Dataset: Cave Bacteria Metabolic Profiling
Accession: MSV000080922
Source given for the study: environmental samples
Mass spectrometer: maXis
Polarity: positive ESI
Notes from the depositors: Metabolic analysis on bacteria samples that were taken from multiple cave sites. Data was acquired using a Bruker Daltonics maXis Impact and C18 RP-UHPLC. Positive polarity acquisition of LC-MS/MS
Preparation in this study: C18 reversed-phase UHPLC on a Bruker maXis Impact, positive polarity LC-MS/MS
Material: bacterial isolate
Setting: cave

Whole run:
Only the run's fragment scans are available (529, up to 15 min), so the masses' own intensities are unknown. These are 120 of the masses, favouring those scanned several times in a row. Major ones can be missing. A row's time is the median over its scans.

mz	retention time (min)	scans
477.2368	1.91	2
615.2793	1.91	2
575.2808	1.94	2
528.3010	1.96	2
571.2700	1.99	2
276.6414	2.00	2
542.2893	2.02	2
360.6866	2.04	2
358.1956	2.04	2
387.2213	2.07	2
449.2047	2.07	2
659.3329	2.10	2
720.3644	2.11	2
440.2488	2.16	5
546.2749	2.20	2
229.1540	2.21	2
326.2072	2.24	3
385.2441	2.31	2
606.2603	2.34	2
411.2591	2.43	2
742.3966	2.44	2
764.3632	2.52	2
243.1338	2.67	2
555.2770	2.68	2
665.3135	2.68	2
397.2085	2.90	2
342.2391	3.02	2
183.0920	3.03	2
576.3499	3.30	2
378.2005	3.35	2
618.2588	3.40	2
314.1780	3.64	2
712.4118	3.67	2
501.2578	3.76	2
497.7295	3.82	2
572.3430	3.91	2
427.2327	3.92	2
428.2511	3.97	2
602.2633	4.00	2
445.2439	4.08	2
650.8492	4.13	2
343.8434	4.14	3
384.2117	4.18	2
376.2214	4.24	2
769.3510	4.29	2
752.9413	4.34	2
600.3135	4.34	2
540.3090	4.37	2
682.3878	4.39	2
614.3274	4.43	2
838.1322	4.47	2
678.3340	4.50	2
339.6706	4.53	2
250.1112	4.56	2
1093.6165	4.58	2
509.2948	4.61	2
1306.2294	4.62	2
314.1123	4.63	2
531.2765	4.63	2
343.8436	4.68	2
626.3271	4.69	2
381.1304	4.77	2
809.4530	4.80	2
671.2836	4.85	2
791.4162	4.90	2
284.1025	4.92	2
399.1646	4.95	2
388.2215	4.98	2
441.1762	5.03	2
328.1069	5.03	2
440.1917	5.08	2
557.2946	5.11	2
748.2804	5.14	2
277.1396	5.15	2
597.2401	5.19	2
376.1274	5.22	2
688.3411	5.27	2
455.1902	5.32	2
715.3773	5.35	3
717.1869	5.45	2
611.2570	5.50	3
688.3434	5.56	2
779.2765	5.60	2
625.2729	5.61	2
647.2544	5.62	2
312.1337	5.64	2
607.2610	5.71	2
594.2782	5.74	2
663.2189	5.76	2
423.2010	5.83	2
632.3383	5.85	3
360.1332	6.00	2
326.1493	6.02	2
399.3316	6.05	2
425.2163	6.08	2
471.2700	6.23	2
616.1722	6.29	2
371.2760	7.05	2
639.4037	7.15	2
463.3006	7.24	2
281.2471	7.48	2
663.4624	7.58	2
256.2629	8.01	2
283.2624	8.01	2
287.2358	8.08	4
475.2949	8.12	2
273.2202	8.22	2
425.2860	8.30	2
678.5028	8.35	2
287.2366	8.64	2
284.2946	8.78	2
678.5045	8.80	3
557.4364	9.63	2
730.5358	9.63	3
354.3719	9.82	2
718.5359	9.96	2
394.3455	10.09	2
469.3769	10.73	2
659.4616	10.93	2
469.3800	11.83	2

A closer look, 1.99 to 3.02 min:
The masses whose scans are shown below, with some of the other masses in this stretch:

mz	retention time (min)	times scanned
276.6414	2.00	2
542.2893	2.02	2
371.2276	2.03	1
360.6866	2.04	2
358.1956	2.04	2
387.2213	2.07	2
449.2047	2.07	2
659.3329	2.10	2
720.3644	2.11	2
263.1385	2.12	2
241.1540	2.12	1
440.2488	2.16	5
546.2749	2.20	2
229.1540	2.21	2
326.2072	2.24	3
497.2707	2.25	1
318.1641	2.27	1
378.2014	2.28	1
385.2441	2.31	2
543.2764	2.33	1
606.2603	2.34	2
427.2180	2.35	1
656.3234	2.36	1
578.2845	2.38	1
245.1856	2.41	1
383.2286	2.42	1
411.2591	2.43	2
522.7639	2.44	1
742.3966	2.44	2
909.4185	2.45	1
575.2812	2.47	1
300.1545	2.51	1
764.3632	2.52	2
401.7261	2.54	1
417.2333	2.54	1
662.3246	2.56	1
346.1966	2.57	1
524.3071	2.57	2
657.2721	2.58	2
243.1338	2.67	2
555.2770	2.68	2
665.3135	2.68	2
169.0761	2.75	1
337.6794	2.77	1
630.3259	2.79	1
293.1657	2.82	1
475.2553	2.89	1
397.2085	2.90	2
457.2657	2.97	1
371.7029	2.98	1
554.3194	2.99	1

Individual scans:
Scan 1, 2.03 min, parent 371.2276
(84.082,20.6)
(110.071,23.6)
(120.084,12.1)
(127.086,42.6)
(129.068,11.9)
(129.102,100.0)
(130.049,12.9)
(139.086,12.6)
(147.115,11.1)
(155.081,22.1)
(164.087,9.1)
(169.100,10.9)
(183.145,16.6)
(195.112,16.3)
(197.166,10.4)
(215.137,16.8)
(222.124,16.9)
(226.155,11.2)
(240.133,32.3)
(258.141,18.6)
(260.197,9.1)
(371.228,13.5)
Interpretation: Best ion formula, uncertain: C17H31N4O5+. The call may need more than this one scan. (p = 0.54).
Annotated peaks: 84.082 = C5H10N+; 110.071 = C5H8N3+; 127.086 = C6H11N2O+; 129.068 = C10H9+; 129.102 = C6H13N2O+; 130.049 = C5H8NO3+; 139.086 = C7H11N2O+; 147.115 = C11H15+; 155.081 = C7H11N2O2+; 169.100 = C13H13+; 195.112 = C10H15N2O2+; 197.166 = C11H21N2O+; 222.124 = C11H16N3O2+; 226.155 = C11H20N3O2+; 240.133 = C11H18N3O3+; 260.197 = C12H26N3O3+; 371.228 = C17H31N4O5+ precursor

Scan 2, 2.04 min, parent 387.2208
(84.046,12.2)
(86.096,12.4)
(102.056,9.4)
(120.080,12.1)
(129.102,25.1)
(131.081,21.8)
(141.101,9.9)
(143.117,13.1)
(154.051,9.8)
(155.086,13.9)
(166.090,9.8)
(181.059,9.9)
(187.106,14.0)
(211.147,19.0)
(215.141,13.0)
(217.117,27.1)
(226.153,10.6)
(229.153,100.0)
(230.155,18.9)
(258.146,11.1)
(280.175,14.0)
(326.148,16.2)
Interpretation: Best ion formula, uncertain: C17H31N4O6+. A better scan would help confirm this. (p = 0.61).
Annotated peaks: 84.046 = C4H6NO+; 86.096 = C5H12N+; 102.056 = C4H8NO2+; 120.080 = C8H10N+; 129.102 = C6H13N2O+; 131.081 = C5H11N2O2+; 141.101 = C7H13N2O+; 143.117 = C7H15N2O+; 154.051 = C7H8NO3+; 155.086 = C12H11+; 181.059 = C8H9N2O3+; 187.106 = C8H15N2O3+; 217.117 = C9H17N2O4+; 226.153 = C11H20N3O2+; 229.153 = C11H21N2O3+; 258.146 = C11H20N3O4+; 280.175 = C12H26NO6+

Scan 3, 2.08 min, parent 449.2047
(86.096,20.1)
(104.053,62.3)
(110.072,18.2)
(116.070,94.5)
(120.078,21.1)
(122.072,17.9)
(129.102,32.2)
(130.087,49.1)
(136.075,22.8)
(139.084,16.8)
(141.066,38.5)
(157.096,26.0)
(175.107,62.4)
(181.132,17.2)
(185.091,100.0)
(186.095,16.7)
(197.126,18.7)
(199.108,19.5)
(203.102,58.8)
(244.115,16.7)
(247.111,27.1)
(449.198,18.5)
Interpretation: Tentatively CSCCC(NC(=O)C(NC(=O)C(N)C(C)O)C(C)O)C(=O)N1CCCC1C(=O)O or a related isomer (C18H32N4O7S, [M+H]+). (p = 0.52).
Annotated peaks: 86.096 = C5H12N+; 104.053 = C4H10NS+; 110.072 = C5H8N3+; 116.070 = C5H10NO2+; 120.078 = C3H10N3O2+; 122.072 = C6H8N3+; 129.102 = C6H13N2O+; 130.087 = C6H12NO2+; 136.075 = C8H10NO+; 141.066 = C6H9N2O2+; 157.096 = C7H13N2O2+; 175.107 = C7H15N2O3+; 181.132 = C10H17N2O+; 185.091 = C8H13N2O3+; 197.126 = C5H17N4O4+; 199.108 = C9H15N2O3+; 203.102 = C8H15N2O4+; 247.111 = C10H19N2O3S+

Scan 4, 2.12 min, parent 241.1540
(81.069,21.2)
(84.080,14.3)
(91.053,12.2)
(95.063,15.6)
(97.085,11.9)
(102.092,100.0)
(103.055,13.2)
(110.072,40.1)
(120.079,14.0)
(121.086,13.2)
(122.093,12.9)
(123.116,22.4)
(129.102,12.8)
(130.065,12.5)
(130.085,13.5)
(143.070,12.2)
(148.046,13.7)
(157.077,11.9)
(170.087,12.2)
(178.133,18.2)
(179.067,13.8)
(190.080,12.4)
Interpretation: Low-mass fragments fit 121.086 C5H13O3+, 84.080 C5H10N+. Tentative formulas, best first: C12H21N2O3+, score 0.23. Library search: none.

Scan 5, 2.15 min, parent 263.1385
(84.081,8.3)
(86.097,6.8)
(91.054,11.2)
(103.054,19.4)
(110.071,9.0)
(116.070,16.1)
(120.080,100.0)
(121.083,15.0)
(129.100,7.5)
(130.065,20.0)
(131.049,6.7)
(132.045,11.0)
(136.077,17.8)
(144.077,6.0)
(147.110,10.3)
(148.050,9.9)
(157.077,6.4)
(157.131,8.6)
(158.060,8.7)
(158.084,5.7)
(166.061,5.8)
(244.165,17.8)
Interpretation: Likely formula C14H18N2O3 ([M+H]+, ion C14H19N2O3+). (p = 0.86).
Annotated peaks: 84.081 = C5H10N+; 86.097 = C5H12N+; 91.054 = C7H7+; 103.054 = C8H7+; 116.070 = C5H10NO2+; 120.080 = C8H10N+; 130.065 = C9H8N+; 131.049 = C9H7O+; 132.045 = C8H6NO+; 136.077 = C8H10NO+; 157.077 = C10H9N2+; 158.060 = C10H8NO+

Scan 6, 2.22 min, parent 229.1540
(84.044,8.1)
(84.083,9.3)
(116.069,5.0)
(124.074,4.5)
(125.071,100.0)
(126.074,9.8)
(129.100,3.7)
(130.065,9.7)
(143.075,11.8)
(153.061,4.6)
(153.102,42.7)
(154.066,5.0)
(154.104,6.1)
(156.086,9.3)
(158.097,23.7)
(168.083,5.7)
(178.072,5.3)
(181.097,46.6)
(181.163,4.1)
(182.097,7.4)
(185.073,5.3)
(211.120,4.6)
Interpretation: Best ion formula, uncertain: C11H21N2O3+. May be an in-source fragment. (p = 0.78).
Annotated peaks: 84.044 = C4H6NO+; 124.074 = C7H10NO+; 125.071 = C6H9N2O+; 130.065 = C9H8N+; 153.102 = C8H13N2O+ loss of C3H8O2; 158.097 = C11H12N+; 181.097 = C9H13N2O2+

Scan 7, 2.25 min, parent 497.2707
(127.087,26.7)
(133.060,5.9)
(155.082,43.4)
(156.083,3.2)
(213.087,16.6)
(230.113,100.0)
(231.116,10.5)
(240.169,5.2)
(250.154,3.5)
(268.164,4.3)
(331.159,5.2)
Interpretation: Tentatively CCC(C)C(NC(=O)C1CCCN1C(=O)CN)C(=O)N1CCCC1C(=O)NC(CC(N)=O)C(=O)O or a related isomer (C22H36N6O7, [M+H]+). (p = 0.52). Likely class: Polypeptides.
Annotated peaks: 127.087 = C6H11N2O+; 133.060 = C4H9N2O3+; 155.082 = C7H11N2O2+; 230.113 = C9H16N3O4+; 331.159 = C13H23N4O6+

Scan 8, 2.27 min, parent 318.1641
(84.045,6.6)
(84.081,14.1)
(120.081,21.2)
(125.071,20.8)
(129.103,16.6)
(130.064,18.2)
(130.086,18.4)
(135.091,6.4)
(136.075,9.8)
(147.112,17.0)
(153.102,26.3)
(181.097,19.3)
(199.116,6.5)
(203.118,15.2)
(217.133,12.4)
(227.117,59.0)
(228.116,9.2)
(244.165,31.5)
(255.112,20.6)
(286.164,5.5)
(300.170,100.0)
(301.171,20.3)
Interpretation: Best ion formula, uncertain: C13H24N3O6+. A better scan would help confirm this. (p = 0.60).
Annotated peaks: 84.045 = C4H6NO+; 84.081 = C5H10N+; 120.081 = C8H10N+; 125.071 = C6H9N2O+; 129.103 = C6H13N2O+; 130.064 = C9H8N+; 130.086 = C6H12NO2+; 135.091 = C8H11N2+; 136.075 = C8H10NO+; 147.112 = C6H15N2O2+; 153.102 = C8H13N2O+; 181.097 = C9H13N2O2+; 203.118 = C12H15N2O+; 244.165 = C11H22N3O3+ loss of C2H2O3

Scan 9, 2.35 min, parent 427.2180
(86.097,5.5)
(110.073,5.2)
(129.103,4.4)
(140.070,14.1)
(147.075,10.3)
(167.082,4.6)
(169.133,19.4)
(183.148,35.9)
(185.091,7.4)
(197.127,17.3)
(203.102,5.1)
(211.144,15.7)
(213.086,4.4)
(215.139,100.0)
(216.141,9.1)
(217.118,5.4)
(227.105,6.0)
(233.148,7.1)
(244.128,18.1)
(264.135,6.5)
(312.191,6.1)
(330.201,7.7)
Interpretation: Best ion formula, uncertain: C19H31N4O7+. (p = 0.82).
Annotated peaks: 86.097 = C5H12N+; 129.103 = C6H13N2O+; 140.070 = C7H10NO2+; 147.075 = C5H11N2O3+; 167.082 = C8H11N2O2+; 169.133 = C9H17N2O+; 183.148 = C10H19N2O+; 185.091 = C8H13N2O3+; 197.127 = C10H17N2O2+; 203.102 = C8H15N2O4+; 211.144 = C11H19N2O2+; 213.086 = C9H13N2O4+; 215.139 = C10H19N2O3+; 217.118 = C9H17N2O4+; 233.148 = C10H21N2O4+; 244.128 = C10H18N3O4+; 264.135 = C13H18N3O3+; 312.191 = C15H26N3O4+; 330.201 = C15H28N3O5+ loss of C4H3NO2

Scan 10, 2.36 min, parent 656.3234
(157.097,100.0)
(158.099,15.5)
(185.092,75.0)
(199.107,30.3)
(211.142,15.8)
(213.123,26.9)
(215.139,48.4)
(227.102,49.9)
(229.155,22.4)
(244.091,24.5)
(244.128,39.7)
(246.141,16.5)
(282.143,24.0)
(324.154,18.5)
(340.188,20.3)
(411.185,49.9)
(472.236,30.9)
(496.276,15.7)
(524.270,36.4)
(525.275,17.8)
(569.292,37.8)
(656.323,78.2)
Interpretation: Tentatively CCC(C)C(NC(=O)C(CCC(=O)O)NC(=O)C1CCCN1C(=O)C1CCCN1C(=O)C(N)CO)C(=O)NC(CC(N)=O)C(=O)O or a related isomer (C28H45N7O11, [M+H]+). (p = 0.50).
Annotated peaks: 157.097 = C7H13N2O2+; 185.092 = C8H13N2O3+; 199.107 = C9H15N2O3+; 213.123 = C10H17N2O3+; 215.139 = C10H19N2O3+; 229.155 = C11H21N2O3+; 569.292 = C25H41N6O9+ loss of C3H5NO2; 656.323 = C28H46N7O11+ precursor
Chance of each structure for C28H45N7O11 [M+H]+: 0.28 CCC(C)C(NC(=O)C(CCC(=O)O)NC(=O)C1CCCN1C(=O)C1CCCN1C(=O)C(N)CO)C(=O)NC(CC(N)=O)C(=O)O; 0.72 none of these

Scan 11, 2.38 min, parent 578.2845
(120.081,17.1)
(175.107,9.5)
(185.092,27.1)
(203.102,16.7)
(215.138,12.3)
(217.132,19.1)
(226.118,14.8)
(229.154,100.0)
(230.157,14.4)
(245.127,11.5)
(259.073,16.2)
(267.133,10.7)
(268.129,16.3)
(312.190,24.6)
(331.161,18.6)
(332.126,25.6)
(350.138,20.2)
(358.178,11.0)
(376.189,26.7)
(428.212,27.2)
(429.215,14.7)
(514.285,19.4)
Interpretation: Likely formula C24H43N5O9S ([M+H]+, ion C24H44N5O9S+). (p = 0.86).
Annotated peaks: 120.081 = C8H10N+; 175.107 = C7H15N2O3+; 185.092 = C8H13N2O3+; 203.102 = C8H15N2O4+; 226.118 = C10H16N3O3+; 229.154 = C11H21N2O3+; 268.129 = C12H18N3O4+

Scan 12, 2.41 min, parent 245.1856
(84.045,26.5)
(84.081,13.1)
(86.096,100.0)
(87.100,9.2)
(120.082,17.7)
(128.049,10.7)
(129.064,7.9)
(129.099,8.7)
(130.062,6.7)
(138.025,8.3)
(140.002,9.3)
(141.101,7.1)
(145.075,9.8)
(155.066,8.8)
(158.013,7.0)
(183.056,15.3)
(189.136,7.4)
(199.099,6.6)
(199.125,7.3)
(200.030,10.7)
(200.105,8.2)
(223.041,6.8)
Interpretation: Best ion formula, uncertain: C12H25N2O3+. (p = 0.75).
Annotated peaks: 84.045 = C4H6NO+; 84.081 = C5H10N+; 86.096 = C5H12N+; 120.082 = C8H10N+; 129.064 = C5H9N2O2+; 141.101 = C7H13N2O+

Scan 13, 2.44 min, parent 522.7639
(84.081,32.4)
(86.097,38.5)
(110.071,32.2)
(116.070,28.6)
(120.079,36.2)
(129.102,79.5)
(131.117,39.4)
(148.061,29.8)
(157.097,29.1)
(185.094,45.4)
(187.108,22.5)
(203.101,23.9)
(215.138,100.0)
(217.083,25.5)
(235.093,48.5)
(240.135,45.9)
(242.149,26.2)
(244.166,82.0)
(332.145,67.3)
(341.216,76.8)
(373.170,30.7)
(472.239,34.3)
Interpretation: Low-mass fragments fit 116.070 C5H10NO2+, 86.097 C5H12N+, 84.081 C5H10N+. Often a marker: 86.097 (leucine or isoleucine immonium), 84.081 (lysine or pipecolate immonium); isomers are possible. No formula scored well. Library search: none.

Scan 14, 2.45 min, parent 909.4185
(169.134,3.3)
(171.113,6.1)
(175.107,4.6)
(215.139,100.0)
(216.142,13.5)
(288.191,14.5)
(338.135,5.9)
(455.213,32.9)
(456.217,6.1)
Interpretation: Best ion formula, uncertain: C40H61N8O16+. (p = 0.80).
Annotated peaks: 171.113 = C8H15N2O2+; 175.107 = C7H15N2O3+; 215.139 = C10H19N2O3+
Chance of each structure for C20H30N4O8 [2M+H]+: 0.16 CC(C)C(NC(=O)C1CCCN1C(=O)C(CCC(=O)O)NC(=O)C1CCC(=O)N1)C(=O)O (in silico); 0.84 none of these

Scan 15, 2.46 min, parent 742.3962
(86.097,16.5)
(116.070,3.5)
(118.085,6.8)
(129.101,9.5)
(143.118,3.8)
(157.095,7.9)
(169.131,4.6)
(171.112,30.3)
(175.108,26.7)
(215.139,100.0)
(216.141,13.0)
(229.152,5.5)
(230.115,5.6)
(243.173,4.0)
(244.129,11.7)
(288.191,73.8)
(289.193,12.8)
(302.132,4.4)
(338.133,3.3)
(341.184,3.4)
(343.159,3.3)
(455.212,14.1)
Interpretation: Low-mass fragments fit 118.085 C5H12NO2+, 86.097 C5H12N+. Often a marker: 86.097 (leucine or isoleucine immonium); isomers are possible. No formula scored well. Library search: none.

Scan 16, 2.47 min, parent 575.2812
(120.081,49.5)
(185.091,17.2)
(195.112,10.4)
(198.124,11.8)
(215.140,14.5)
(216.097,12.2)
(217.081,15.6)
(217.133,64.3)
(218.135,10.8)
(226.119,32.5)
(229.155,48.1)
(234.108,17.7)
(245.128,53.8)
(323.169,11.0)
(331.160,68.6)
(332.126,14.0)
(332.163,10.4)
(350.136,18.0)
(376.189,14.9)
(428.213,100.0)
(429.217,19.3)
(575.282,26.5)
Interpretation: [M+H]+ of C27H38N6O8; probably NC(=O)CCC(NC(=O)C1CCCN1C(=O)C1CCCN1C(=O)C(N)Cc1ccccc1)C(=O)NC(CO)C(=O)O or a near isomer. (p = 0.74). Likely class: Polypeptides.
Annotated peaks: 120.081 = C8H10N+; 195.112 = C10H15N2O2+; 198.124 = C9H16N3O2+; 215.140 = C10H19N2O3+; 216.097 = C8H14N3O4+; 217.133 = C13H17N2O+; 226.119 = C10H16N3O3+; 229.155 = C11H21N2O3+; 234.108 = C8H16N3O5+; 245.128 = C14H17N2O2+; 332.126 = C16H18N3O5+; 575.282 = C27H39N6O8+ precursor

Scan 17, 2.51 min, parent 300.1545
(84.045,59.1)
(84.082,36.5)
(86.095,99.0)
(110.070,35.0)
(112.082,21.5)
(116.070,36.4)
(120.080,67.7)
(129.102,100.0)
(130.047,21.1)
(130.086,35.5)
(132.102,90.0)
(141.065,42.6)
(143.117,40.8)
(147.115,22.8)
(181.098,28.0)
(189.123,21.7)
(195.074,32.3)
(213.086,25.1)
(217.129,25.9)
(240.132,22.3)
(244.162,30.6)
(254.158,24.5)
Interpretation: Precursor loses C2H4O2 to 240.132. Low-mass fragments fit 116.070 C5H10NO2+, 86.095 C5H12N+, 84.082 C5H10N+. Often a marker: 86.095 (leucine or isoleucine immonium), 84.082 (lysine or pipecolate immonium); isomers are possible. Tentative formulas, best first: C13H22N3O5+, score 0.34. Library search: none.

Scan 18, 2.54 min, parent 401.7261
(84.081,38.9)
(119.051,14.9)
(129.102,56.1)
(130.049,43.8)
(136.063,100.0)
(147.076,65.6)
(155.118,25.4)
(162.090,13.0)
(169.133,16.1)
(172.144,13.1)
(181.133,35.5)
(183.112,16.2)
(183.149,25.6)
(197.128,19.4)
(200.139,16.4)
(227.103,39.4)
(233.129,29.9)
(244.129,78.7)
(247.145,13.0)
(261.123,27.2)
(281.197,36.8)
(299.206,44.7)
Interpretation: Low-mass fragments fit 84.081 C5H10N+. Often a marker: 84.081 (lysine or pipecolate immonium); isomers are possible. No formula scored well. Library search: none.

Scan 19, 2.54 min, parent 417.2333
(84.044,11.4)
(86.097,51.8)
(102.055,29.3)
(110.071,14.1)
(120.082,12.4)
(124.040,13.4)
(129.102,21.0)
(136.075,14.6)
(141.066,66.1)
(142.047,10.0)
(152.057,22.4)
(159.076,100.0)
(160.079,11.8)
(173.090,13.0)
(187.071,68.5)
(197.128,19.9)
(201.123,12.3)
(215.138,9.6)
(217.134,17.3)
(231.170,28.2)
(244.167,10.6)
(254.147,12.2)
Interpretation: Likely formula C18H32N4O7 ([M+H]+, ion C18H33N4O7+). (p = 0.84).
Annotated peaks: 84.044 = C4H6NO+; 86.097 = C5H12N+; 102.055 = C4H8NO2+; 110.071 = C5H8N3+; 120.082 = C8H10N+; 124.040 = C6H6NO2+; 129.102 = C6H13N2O+; 136.075 = C8H10NO+; 141.066 = C6H9N2O2+; 152.057 = C4H10NO5+; 159.076 = C6H11N2O3+; 173.090 = C7H13N2O3+; 187.071 = C7H11N2O4+; 197.128 = C10H17N2O2+; 201.123 = C9H17N2O3+; 215.138 = C10H19N2O3+; 217.134 = C13H17N2O+; 231.170 = C11H23N2O3+; 244.167 = C11H22N3O3+

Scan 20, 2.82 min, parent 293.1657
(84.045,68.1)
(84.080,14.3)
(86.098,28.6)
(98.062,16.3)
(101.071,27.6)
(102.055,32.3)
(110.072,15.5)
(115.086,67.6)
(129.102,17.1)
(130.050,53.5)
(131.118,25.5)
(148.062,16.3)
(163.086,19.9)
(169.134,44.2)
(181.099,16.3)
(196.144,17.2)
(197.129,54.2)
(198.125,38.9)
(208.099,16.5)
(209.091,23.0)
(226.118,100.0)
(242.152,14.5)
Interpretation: Low-mass fragments fit 115.086 C5H11N2O+, 102.055 C4H8NO2+, 101.071 C4H9N2O+, 86.098 C5H12N+, 84.080 C5H10N+, 84.045 C4H6NO+. Often a marker: 86.098 (leucine or isoleucine immonium), 84.045 (glutamate or glutamine fragment); isomers are possible. No formula scored well. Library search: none.

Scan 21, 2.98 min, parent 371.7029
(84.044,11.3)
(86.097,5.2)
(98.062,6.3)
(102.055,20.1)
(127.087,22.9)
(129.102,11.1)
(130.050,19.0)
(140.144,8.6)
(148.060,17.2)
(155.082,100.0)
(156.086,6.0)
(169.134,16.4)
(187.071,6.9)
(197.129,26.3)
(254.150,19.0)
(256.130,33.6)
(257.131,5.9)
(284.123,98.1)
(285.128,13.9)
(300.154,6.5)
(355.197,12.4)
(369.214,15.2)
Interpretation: Low-mass fragments fit 140.144 C9H18N+, 102.055 C4H8NO2+, 86.097 C5H12N+. No formula scored well. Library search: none.

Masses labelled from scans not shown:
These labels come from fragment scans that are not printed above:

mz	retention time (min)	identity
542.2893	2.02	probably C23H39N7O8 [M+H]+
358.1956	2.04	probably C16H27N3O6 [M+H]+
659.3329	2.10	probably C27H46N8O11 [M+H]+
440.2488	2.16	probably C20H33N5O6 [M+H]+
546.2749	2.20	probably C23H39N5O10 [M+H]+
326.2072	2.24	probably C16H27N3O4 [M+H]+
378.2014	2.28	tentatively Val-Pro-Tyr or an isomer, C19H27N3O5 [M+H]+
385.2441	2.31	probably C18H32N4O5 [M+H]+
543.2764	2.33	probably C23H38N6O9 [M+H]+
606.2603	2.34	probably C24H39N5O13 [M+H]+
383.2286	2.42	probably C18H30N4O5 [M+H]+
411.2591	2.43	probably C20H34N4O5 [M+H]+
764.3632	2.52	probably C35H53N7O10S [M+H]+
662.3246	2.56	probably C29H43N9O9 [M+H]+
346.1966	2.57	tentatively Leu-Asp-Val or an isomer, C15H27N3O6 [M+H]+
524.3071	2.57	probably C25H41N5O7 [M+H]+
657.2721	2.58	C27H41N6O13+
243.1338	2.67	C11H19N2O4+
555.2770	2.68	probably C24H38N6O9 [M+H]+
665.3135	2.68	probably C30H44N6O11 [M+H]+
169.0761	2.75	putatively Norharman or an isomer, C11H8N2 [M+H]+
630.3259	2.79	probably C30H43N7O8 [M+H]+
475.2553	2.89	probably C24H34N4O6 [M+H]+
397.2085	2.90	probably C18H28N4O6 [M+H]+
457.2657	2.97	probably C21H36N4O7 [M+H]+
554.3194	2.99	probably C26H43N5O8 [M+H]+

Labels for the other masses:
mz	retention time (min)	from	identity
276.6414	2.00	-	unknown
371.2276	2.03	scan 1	tentatively C17H31N4O5+
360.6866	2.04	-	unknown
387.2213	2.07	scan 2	tentatively C17H31N4O6+
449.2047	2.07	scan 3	tentatively CSCCC(NC(=O)C(NC(=O)C(N)C(C)O)C(C)O)C(=O)N1CCCC1C(=O)O or an isomer, C18H32N4O7S [M+H]+
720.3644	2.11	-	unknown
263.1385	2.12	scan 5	probably C14H18N2O3 [M+H]+
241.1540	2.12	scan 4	unknown
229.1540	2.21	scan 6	tentatively C11H21N2O3+
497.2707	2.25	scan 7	tentatively CCC(C)C(NC(=O)C1CCCN1C(=O)CN)C(=O)N1CCCC1C(=O)NC(CC(N)=O)C(=O)O or an isomer, C22H36N6O7 [M+H]+
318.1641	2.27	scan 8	tentatively C13H24N3O6+
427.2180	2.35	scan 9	tentatively C19H31N4O7+
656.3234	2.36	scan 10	tentatively CCC(C)C(NC(=O)C(CCC(=O)O)NC(=O)C1CCCN1C(=O)C1CCCN1C(=O)C(N)CO)C(=O)NC(CC(N)=O)C(=O)O or an isomer, C28H45N7O11 [M+H]+
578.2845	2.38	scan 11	probably C24H43N5O9S [M+H]+
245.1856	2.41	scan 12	tentatively C12H25N2O3+
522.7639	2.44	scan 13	unknown
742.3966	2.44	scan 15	unknown
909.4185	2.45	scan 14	tentatively C40H61N8O16+
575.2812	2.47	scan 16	likely NC(=O)CCC(NC(=O)C1CCCN1C(=O)C1CCCN1C(=O)C(N)Cc1ccccc1)C(=O)NC(CO)C(=O)O or an isomer, C27H38N6O8 [M+H]+
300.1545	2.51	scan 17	unknown
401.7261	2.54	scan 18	unknown
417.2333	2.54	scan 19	probably C18H32N4O7 [M+H]+
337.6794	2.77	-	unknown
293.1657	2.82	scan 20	unknown
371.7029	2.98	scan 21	unknown